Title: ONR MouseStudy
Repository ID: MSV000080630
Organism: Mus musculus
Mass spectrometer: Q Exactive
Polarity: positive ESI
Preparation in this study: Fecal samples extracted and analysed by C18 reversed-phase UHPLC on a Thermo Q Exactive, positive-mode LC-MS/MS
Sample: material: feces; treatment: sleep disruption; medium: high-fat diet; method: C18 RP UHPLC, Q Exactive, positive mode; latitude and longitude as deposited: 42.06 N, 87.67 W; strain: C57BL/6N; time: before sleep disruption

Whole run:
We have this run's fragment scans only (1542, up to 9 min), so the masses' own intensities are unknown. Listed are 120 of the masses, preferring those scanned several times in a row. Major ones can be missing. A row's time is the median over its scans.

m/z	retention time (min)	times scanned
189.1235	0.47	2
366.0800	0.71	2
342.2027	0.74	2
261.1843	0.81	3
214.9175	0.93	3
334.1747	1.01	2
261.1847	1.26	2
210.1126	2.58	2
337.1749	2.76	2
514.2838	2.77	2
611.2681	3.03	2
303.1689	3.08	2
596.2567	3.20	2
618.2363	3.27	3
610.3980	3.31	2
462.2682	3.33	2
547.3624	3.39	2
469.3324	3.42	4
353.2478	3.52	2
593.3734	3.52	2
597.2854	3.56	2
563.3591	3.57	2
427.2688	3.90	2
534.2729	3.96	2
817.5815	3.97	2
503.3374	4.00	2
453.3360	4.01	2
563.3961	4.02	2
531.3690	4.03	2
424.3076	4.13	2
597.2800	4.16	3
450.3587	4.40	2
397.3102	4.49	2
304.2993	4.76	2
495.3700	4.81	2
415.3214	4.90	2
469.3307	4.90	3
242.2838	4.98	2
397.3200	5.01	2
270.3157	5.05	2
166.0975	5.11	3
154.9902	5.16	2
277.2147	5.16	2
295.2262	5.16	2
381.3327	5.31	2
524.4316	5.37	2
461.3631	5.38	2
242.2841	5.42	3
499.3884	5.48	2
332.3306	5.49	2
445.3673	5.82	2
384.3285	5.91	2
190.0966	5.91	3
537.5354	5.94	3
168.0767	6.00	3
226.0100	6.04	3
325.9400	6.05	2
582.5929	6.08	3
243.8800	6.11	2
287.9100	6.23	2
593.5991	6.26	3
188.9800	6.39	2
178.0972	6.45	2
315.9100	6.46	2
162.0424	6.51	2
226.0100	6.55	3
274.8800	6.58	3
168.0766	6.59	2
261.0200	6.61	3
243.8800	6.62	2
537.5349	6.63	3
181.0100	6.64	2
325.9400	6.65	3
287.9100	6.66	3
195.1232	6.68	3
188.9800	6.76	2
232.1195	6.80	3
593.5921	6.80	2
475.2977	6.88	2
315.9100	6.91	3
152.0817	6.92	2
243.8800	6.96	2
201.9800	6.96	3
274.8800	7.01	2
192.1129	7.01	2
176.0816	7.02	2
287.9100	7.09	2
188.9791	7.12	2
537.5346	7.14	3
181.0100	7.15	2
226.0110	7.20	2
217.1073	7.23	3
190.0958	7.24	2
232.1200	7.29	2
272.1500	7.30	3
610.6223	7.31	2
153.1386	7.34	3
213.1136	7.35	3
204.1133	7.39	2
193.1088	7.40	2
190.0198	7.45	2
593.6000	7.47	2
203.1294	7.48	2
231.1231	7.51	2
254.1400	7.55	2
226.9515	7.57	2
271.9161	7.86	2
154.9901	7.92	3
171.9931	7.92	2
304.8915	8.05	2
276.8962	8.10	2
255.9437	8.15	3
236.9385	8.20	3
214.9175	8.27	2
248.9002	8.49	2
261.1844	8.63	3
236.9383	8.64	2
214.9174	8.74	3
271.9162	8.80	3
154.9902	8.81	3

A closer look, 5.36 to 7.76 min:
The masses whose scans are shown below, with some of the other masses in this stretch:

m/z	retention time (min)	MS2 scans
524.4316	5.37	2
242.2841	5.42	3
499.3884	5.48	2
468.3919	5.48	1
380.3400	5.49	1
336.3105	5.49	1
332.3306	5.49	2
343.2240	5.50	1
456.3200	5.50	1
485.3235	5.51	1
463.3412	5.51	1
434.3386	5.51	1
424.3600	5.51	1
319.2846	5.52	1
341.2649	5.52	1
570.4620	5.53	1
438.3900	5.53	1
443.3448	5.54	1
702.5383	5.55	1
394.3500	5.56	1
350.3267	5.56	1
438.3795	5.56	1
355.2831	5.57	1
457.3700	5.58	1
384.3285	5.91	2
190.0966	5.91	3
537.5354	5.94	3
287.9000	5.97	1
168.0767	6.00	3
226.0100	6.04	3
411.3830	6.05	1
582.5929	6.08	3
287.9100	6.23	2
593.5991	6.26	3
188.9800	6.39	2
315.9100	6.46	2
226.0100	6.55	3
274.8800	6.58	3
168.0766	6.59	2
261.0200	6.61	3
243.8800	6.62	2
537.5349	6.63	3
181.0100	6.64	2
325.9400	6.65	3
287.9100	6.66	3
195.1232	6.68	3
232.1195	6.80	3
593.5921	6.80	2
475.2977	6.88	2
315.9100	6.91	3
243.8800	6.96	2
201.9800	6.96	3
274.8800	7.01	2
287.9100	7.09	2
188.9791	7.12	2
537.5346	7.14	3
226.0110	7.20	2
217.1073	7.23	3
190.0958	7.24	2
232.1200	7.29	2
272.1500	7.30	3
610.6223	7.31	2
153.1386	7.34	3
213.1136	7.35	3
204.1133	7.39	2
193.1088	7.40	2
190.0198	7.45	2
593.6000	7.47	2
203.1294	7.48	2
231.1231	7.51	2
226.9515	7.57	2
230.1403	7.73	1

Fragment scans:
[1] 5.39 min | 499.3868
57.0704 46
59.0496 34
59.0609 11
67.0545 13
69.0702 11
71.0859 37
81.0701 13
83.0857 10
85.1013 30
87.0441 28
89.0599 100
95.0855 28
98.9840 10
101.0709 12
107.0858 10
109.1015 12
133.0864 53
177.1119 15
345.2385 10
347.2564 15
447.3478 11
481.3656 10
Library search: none. No confident formula. By mass alone: 133.0864 C6H13O3+, 109.1015 C8H13+, 107.0858 C8H11+, 101.0709 C4H9N2O+, 95.0855 C7H11+, 89.0599 C4H9O2+, 87.0441 C4H7O2+, 85.1013 C6H13+, 83.0857 C6H11+, 81.0701 C6H9+, 71.0859 C5H11+, 69.0702 C5H9+, 67.0545 C5H7+, 59.0609 C2H7N2+, 59.0496 C3H7O+, 57.0704 C4H9+.

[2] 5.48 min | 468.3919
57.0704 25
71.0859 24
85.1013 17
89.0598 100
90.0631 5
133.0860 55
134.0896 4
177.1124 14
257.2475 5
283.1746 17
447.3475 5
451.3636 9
[M+NH4]+ of C24H50O7; a weak lead is Hexaethylene glycol monododecyl ether, CCCCCCCCCCCCOCCOCCOCCOCCOCCOCCO or something close to it. Class: Organooxygen compounds.
Annotated peaks:
  57.0704 C4H9+
  71.0859 C5H11+
  85.1013 C6H13+
  257.2475 C16H33O2+
  283.1746 C12H27O7+ (C12H27N lost)
  451.3636 C24H51O7+ (NH3 lost)

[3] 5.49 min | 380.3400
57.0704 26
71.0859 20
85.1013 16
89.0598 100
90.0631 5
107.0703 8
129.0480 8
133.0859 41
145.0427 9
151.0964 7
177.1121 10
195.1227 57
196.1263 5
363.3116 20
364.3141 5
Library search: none. No confident formula. By mass alone: 107.0703 C4H11O3+, 89.0598 C4H9O2+, 85.1013 C6H13+, 71.0859 C5H11+, 57.0704 C4H9+.

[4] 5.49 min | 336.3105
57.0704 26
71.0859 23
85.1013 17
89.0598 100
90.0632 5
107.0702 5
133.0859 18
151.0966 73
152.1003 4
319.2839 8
[M+NH4]+ of C18H38O4; probably Triethylene Glycol Monododecyl Ether, CCCCCCCCCCCCOCCOCCOCCO or a near isomer. Class: Organooxygen compounds.
Annotated peaks:
  57.0704 C4H9+
  71.0859 C5H11+
  85.1013 C6H13+
  107.0702 C4H11O3+
  151.0966 C6H15O4+ (C12H27N lost)
  319.2839 C18H39O4+ (NH3 lost)

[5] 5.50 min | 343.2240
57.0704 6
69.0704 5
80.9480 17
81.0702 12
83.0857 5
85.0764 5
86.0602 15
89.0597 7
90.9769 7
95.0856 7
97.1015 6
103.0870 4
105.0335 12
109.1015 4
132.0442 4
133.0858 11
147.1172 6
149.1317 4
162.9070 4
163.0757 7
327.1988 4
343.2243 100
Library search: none. No confident formula. By mass alone: 147.1172 C11H15+, 109.1015 C8H13+, 103.0870 C4H11N2O+, 97.1015 C7H13+, 95.0856 C7H11+, 89.0597 C4H9O2+, 86.0602 C4H8NO+, 85.0764 C4H9N2+, 83.0857 C6H11+, 81.0702 C6H9+, 69.0704 C5H9+, 57.0704 C4H9+.

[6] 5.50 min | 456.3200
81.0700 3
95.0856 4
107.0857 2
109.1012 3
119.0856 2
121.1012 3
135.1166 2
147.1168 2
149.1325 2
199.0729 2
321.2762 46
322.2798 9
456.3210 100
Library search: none. No confident formula. By mass alone: 121.1012 C9H13+, 109.1012 C8H13+, 107.0857 C8H11+, 95.0856 C7H11+, 81.0700 C6H9+.

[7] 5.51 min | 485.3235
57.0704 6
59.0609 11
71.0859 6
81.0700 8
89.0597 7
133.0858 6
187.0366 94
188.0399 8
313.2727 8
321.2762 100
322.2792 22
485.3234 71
Composition C28H46NaO5+; not identified further. This ion alone may not settle the call.
Annotated peaks:
  57.0704 C4H9+
  71.0859 C5H11+
  81.0700 C6H9+
  187.0366 C9H8NaO3+
  313.2727 C19H37O3+ (C9H9NaO2 lost)
  321.2762 C19H38NaO2+ (C9H8O3 lost)
  485.3234 C28H46NaO5+ precursor

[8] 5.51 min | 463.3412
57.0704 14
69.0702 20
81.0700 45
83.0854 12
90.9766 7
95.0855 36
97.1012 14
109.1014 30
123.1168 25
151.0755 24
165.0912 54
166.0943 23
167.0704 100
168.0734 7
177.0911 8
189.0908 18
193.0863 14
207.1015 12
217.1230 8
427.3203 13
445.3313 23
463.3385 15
Composition C28H47O5+; not identified further.
Annotated peaks:
  57.0704 C4H9+
  69.0702 C5H9+
  81.0700 C6H9+
  83.0854 C6H11+
  95.0855 C7H11+
  97.1012 C7H13+
  109.1014 C8H13+
  123.1168 C9H15+
  151.0755 C9H11O2+
  165.0912 C10H13O2+
  167.0704 C9H11O3+
  177.0911 C11H13O2+
  189.0908 C12H13O2+
  193.0863 C11H13O3+
  207.1015 C12H15O3+
  217.1230 C14H17O2+
  427.3203 C28H43O3+ (2 H2O lost)
  445.3313 C28H45O4+ (H2O lost)
  463.3385 C28H47O5+ precursor

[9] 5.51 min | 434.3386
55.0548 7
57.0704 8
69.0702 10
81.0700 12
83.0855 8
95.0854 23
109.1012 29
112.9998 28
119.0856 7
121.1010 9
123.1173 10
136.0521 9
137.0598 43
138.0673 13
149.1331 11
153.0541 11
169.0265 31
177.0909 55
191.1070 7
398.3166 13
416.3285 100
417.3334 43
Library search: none. Tentative formulas, best first: C25H44N3O3+, score 0.76. The first would be C25H43N3O3 as [M+H]+. Under C25H44N3O3+: assigned ions: 416.3285 C25H42N3O2+, 398.3166 C25H40N3O+, 191.1070 C12H15O2+, 177.0909 C11H13O2+, 153.0541 C8H9O3+, 149.1331 C11H17+, 137.0598 C8H9O2+, 123.1173 C9H15+, 121.1010 C9H13+, 119.0856 C9H11+, 109.1012 C8H13+, 95.0854 C7H11+, 83.0855 C6H11+, 81.0700 C6H9+, 69.0702 C5H9+, 57.0704 C4H9+, 55.0548 C4H7+. Neutral losses: H2O to 416.3285, 2 H2O to 398.3166.

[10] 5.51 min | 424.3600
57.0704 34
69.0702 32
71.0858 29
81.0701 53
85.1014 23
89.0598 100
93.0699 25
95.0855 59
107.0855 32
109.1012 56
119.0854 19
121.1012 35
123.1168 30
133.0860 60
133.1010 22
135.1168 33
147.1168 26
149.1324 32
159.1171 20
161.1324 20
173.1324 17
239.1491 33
[M+NH4]+ of C22H46O6; a weak lead is Laureth-5, CCCCCCCCCCCCOCCOCCOCCOCCOCCO or something close to it. This scan alone may not settle the call.
Ranked candidates for C22H46O6 [M+NH4]+:
  Laureth-5, CCCCCCCCCCCCOCCOCCOCCOCCOCCO, p=31%
  CCCCCCCCCCC(C)OCCOCCOCCOCCOCCO, p=10%
  CCCCCCCCCC(CC)OCCOCCOCCOCCOCCO, p=6%
  CCCCCCCC(CCCC)OCCOCCOCCOCCOCCO, p=3%
  something else, p=50%
Annotated peaks:
  57.0704 C4H9+
  69.0702 C5H9+
  71.0858 C5H11+
  81.0701 C6H9+
  85.1014 C6H13+
  93.0699 C7H9+
  95.0855 C7H11+
  107.0855 C8H11+
  109.1012 C8H13+
  119.0854 C9H11+
  121.1012 C9H13+
  123.1168 C9H15+
  133.1010 C10H13+
  135.1168 C10H15+
  147.1168 C11H15+
  149.1324 C11H17+
  159.1171 C12H15+
  161.1324 C12H17+
  173.1324 C13H17+
  239.1491 C10H23O6+ (C12H27N lost)

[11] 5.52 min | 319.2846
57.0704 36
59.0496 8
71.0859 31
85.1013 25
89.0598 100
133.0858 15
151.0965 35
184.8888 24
Comes out with scan 4, and the two masses fit one molecule, C18H38O4, as [M+NH4]+ there and [M+H]+ here. Level 2: Triethylene Glycol Monododecyl Ether | C18H38O4 | [M+H]+ | CCCCCCCCCCCCOCCOCCOCCO The spectrum does not place double bonds or branches.
Annotated peaks:
  57.0704 C4H9+
  71.0859 C5H11+
  85.1013 C6H13+
  151.0965 C6H15O4+ (C12H24 lost)

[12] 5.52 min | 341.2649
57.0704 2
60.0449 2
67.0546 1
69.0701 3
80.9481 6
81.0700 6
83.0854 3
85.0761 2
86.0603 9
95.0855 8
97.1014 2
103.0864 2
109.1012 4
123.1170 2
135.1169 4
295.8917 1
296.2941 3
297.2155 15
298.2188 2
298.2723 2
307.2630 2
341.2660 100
Comes out with scan 4, and together they fit one molecule, C18H38O4, as [M+NH4]+ there and [M+Na]+ here. So this ion is probably C18H38NaO4+.

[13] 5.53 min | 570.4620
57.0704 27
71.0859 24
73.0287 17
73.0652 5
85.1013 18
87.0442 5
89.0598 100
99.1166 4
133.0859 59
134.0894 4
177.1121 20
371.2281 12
[M+NH4]+ of C29H60O9; a weak lead is CCCCCCCCCCCCCOCCOCCOCCOCCOCCOCCOCCOCCO or something close to it. Class: Organooxygen compounds.
Ranked candidates for C29H60O9 [M+NH4]+:
  CCCCCCCCCCCCCOCCOCCOCCOCCOCCOCCOCCOCCO, p=41%
  CC(C)CCCCCCCCCCOCCOCCOCCOCCOCCOCCOCCOCCO, p=10%
  something else, p=49%
Annotated peaks:
  57.0704 C4H9+
  71.0859 C5H11+
  73.0287 C3H5O2+
  73.0652 C4H9O+
  85.1013 C6H13+
  87.0442 C4H7O2+
  89.0598 C4H9O2+
  99.1166 C7H15+
  133.0859 C6H13O3+
  177.1121 C8H17O4+
  371.2281 C16H35O9+ (C13H29N lost)

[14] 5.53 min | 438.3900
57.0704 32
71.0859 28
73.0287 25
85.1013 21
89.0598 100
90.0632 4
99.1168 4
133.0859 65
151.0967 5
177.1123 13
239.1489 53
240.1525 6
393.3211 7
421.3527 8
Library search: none. No confident formula. By mass alone: 89.0598 C4H9O2+, 85.1013 C6H13+, 73.0287 C3H5O2+, 71.0859 C5H11+, 57.0704 C4H9+.

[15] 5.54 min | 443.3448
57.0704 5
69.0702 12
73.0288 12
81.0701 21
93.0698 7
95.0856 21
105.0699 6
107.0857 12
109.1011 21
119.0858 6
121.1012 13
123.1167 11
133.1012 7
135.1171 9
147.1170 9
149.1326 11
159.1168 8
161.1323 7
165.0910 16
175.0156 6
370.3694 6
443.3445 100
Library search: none. Tentative formulas, best first: C24H47N2O5+, score 0.17. By mass alone: 161.1323 C12H17+, 159.1168 C12H15+, 149.1326 C11H17+, 147.1170 C11H15+, 135.1171 C10H15+, 133.1012 C10H13+, 123.1167 C9H15+, 121.1012 C9H13+, 119.0858 C9H11+, 109.1011 C8H13+, 107.0857 C8H11+, 105.0699 C8H9+, 95.0856 C7H11+, 93.0698 C7H9+, 81.0701 C6H9+, 73.0288 C3H5O2+, 69.0702 C5H9+, 57.0704 C4H9+.

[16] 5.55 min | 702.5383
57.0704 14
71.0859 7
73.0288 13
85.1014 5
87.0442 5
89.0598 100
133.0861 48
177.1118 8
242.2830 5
C35H76NO12+; most likely C35H72O12 as [M+NH4]+. No structure assigned. Class: Organooxygen compounds.
Annotated peaks:
  57.0704 C4H9+
  71.0859 C5H11+
  73.0288 C3H5O2+
  85.1014 C6H13+
  87.0442 C4H7O2+
  89.0598 C4H9O2+
  133.0861 C6H13O3+
  177.1118 C8H17O4+
  242.2830 C16H36N+

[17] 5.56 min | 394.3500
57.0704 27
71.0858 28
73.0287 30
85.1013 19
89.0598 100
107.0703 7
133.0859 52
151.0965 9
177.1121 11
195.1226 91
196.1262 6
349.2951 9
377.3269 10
Best ion formula, uncertain: C21H48NO5+. This scan alone may not settle the call.
Ranked candidates for C21H44O5 [M+NH4]+:
  2-[2-[2-(2-tridecoxyethoxy)ethoxy]ethoxy]ethanol, CCCCCCCCCCCCCOCCOCCOCCOCCO, p=24%
  something else, p=76%
Annotated peaks:
  57.0704 C4H9+
  71.0858 C5H11+
  73.0287 C3H5O2+
  85.1013 C6H13+
  107.0703 C4H11O3+
  151.0965 C6H15O4+
  195.1226 C8H19O5+ (C13H29N lost)
  349.2951 C19H41O5+ (C2H7N lost)
  377.3269 C21H45O5+ (NH3 lost)

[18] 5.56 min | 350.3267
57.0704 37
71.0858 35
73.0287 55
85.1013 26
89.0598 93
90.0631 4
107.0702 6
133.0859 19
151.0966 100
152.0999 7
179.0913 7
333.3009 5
[M+NH4]+ of C19H40O4; a weak lead is 2-[2-(2-tridecoxyethoxy)ethoxy]ethanol, CCCCCCCCCCCCCOCCOCCOCCO or something close to it. Class: Organooxygen compounds.
Annotated peaks:
  57.0704 C4H9+
  71.0858 C5H11+
  73.0287 C3H5O2+
  85.1013 C6H13+
  107.0702 C4H11O3+
  151.0966 C6H15O4+ (C13H29N lost)
  333.3009 C19H41O4+ (NH3 lost)

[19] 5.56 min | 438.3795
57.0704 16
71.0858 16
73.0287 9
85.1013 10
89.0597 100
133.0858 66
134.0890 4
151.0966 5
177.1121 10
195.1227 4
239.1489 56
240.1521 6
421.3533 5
C23H52NO6+; most likely C23H48O6 as [M+NH4]+. No structure assigned. Class: Organooxygen compounds.
Ranked candidates for C23H48O6 [M+NH4]+:
  2-[2-[2-[2-(2-tridecoxyethoxy)ethoxy]ethoxy]ethoxy]ethanol, CCCCCCCCCCCCCOCCOCCOCCOCCOCCO, p=13%
  CCCCCCCCCCCC(C)OCCOCCOCCOCCOCCO (in silico), p=8%
  CCCCCCCC(CCCCC)OCCOCCOCCOCCOCCO, p=3%
  something else, p=76%
Annotated peaks:
  57.0704 C4H9+
  71.0858 C5H11+
  73.0287 C3H5O2+
  85.1013 C6H13+
  151.0966 C6H15O4+
  195.1227 C8H19O5+
  239.1489 C10H23O6+ (C13H29N lost)
  421.3533 C23H49O6+ (NH3 lost)

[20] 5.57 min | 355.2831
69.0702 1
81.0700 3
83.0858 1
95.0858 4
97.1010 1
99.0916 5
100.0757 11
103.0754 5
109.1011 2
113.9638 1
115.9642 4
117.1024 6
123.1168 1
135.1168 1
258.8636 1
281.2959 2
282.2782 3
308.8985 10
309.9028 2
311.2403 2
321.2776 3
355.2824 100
Comes out with scan 18, and the two masses fit one molecule, C19H40O4, as [M+NH4]+ there and [M+Na]+ here. Going by this scan only: Best ion formula, uncertain: C21H39O4+. This scan alone may not settle the call.

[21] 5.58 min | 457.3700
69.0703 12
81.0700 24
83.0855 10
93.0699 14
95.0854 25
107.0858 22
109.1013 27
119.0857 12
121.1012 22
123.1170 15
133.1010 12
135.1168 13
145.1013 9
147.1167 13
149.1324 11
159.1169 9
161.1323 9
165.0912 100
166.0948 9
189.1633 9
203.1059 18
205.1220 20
Composition C30H49O3+; not identified further. Class: Prenol lipids.
Annotated peaks:
  69.0703 C5H9+
  81.0700 C6H9+
  83.0855 C6H11+
  93.0699 C7H9+
  95.0854 C7H11+
  107.0858 C8H11+
  109.1013 C8H13+
  119.0857 C9H11+
  121.1012 C9H13+
  123.1170 C9H15+
  133.1010 C10H13+
  135.1168 C10H15+
  145.1013 C11H13+
  147.1167 C11H15+
  149.1324 C11H17+
  159.1169 C12H15+
  161.1323 C12H17+
  165.0912 C10H13O2+
  189.1633 C14H21+
  203.1059 C13H15O2+
  205.1220 C13H17O2+

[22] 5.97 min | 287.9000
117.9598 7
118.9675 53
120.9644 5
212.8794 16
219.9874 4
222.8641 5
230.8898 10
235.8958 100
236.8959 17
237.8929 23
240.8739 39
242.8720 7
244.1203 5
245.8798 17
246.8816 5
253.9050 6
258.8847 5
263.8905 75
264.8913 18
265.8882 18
Reads as inorganic or metal-containing ion.

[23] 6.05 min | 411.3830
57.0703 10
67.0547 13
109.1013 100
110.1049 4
C26H51O3+; most likely C26H50O3 as [M+H]+. No structure assigned. Class: Fatty Acyls.
Annotated peaks:
  57.0703 C4H9+
  67.0547 C5H7+
  109.1013 C8H13+

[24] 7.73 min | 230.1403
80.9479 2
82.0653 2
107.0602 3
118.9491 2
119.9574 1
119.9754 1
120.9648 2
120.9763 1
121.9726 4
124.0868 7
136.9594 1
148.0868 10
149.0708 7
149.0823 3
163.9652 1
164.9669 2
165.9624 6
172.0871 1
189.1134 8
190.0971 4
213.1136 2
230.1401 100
Composition C12H16N5+; not identified further. Class: Diazines.
Annotated peaks:
  82.0653 C5H8N+ (C7H8N4 lost)
  107.0602 C6H7N2+ (C6H9N3 lost)
  124.0868 C6H10N3+ (C6H6N2 lost)
  148.0868 C8H10N3+ (C4H6N2 lost)
  149.0823 C7H9N4+ (C5H7N lost)
  172.0871 C10H10N3+ (C2H6N2 lost)
  189.1134 C10H13N4+ (C2H3N lost)
  213.1136 C12H13N4+ (NH3 lost)
  230.1401 C12H16N5+ precursor

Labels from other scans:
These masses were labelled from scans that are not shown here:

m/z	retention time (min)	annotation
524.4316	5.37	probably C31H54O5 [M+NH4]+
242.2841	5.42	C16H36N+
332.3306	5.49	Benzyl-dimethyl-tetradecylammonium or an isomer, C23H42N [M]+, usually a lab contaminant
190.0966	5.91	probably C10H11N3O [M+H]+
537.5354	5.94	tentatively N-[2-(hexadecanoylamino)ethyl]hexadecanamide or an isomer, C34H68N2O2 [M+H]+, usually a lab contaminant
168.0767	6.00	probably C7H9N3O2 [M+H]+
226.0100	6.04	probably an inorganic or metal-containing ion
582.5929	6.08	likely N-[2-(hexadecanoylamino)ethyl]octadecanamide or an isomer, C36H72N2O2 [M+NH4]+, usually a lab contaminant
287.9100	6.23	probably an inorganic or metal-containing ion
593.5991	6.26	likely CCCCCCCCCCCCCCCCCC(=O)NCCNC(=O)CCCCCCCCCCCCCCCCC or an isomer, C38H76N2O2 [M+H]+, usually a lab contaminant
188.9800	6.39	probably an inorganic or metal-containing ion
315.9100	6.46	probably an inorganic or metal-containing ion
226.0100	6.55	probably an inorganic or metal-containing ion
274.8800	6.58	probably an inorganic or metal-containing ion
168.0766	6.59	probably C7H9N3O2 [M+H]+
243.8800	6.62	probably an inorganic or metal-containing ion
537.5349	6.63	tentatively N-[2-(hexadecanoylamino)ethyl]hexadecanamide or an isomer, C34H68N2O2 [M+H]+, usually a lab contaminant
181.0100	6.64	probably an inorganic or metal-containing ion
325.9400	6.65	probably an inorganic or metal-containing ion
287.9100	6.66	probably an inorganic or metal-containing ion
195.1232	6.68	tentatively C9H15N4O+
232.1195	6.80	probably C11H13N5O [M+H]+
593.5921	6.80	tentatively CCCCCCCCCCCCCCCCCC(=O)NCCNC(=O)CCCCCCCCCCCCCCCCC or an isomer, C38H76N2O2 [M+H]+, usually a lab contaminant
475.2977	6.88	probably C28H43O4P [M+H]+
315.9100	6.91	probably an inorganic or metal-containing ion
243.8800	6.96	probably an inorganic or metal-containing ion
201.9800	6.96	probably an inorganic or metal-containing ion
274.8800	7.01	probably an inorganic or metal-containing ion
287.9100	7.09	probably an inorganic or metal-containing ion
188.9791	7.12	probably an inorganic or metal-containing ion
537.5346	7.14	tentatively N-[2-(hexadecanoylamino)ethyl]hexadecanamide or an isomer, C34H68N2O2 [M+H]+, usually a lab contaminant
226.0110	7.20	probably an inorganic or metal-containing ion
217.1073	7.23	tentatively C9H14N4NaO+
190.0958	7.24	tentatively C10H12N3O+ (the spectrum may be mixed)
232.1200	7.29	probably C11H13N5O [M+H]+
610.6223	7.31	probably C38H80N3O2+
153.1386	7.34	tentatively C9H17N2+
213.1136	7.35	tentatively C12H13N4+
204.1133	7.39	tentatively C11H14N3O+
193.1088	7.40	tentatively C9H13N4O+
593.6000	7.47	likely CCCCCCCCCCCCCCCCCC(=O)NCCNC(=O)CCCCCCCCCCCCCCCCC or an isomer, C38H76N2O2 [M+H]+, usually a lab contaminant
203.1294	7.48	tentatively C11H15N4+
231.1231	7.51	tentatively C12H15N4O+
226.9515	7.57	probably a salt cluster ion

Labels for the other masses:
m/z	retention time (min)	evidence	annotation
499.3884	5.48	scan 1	no label
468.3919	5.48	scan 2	tentatively Hexaethylene glycol monododecyl ether or an isomer, C24H50O7 [M+NH4]+, usually a lab contaminant
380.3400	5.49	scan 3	no label
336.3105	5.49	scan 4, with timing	probably [M+NH4]+ of the molecule that gives 319.2846 (putatively Triethylene Glycol Monododecyl Ether or an isomer), usually a lab contaminant
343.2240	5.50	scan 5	no label
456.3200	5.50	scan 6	no label
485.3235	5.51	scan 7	probably C28H46NaO5+
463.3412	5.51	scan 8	C28H47O5+
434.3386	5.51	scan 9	no label
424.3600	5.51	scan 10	tentatively Laureth-5 or an isomer, C22H46O6 [M+NH4]+, usually a lab contaminant
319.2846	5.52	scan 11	putatively Triethylene Glycol Monododecyl Ether or an isomer, C18H38O4 [M+H]+, usually a lab contaminant
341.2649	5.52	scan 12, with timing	probably [M+Na]+ of the molecule that gives 319.2846 (putatively Triethylene Glycol Monododecyl Ether or an isomer), usually a lab contaminant
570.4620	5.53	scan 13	tentatively CCCCCCCCCCCCCOCCOCCOCCOCCOCCOCCOCCOCCO or an isomer, C29H60O9 [M+NH4]+, usually a lab contaminant
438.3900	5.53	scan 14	no label
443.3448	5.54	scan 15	no label
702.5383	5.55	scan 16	probably C35H72O12 [M+NH4]+
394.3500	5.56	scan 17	tentatively C21H48NO5+
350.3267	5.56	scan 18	tentatively 2-[2-(2-tridecoxyethoxy)ethoxy]ethanol or an isomer, C19H40O4 [M+NH4]+, usually a lab contaminant
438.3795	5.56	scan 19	probably C23H48O6 [M+NH4]+
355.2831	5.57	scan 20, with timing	tentatively C21H39O4+, though it may just be [M+Na]+ of the molecule that gives 350.3267 (tentatively 2-[2-(2-tridecoxyethoxy)ethoxy]ethanol or an isomer), usually a lab contaminant
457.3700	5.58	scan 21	C30H49O3+
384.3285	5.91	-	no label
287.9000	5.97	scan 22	probably an inorganic or metal-containing ion
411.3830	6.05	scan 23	probably C26H50O3 [M+H]+
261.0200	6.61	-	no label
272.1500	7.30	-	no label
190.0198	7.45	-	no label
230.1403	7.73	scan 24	C12H16N5+

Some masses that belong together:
- At 5.52 min, 3 masses probably come from one molecule, putatively Triethylene Glycol Monododecyl Ether or an isomer (C18H38O4), usually a lab contaminant: 319.2846 [M+H]+, 341.2649 [M+Na]+ and 336.3105 [M+NH4]+.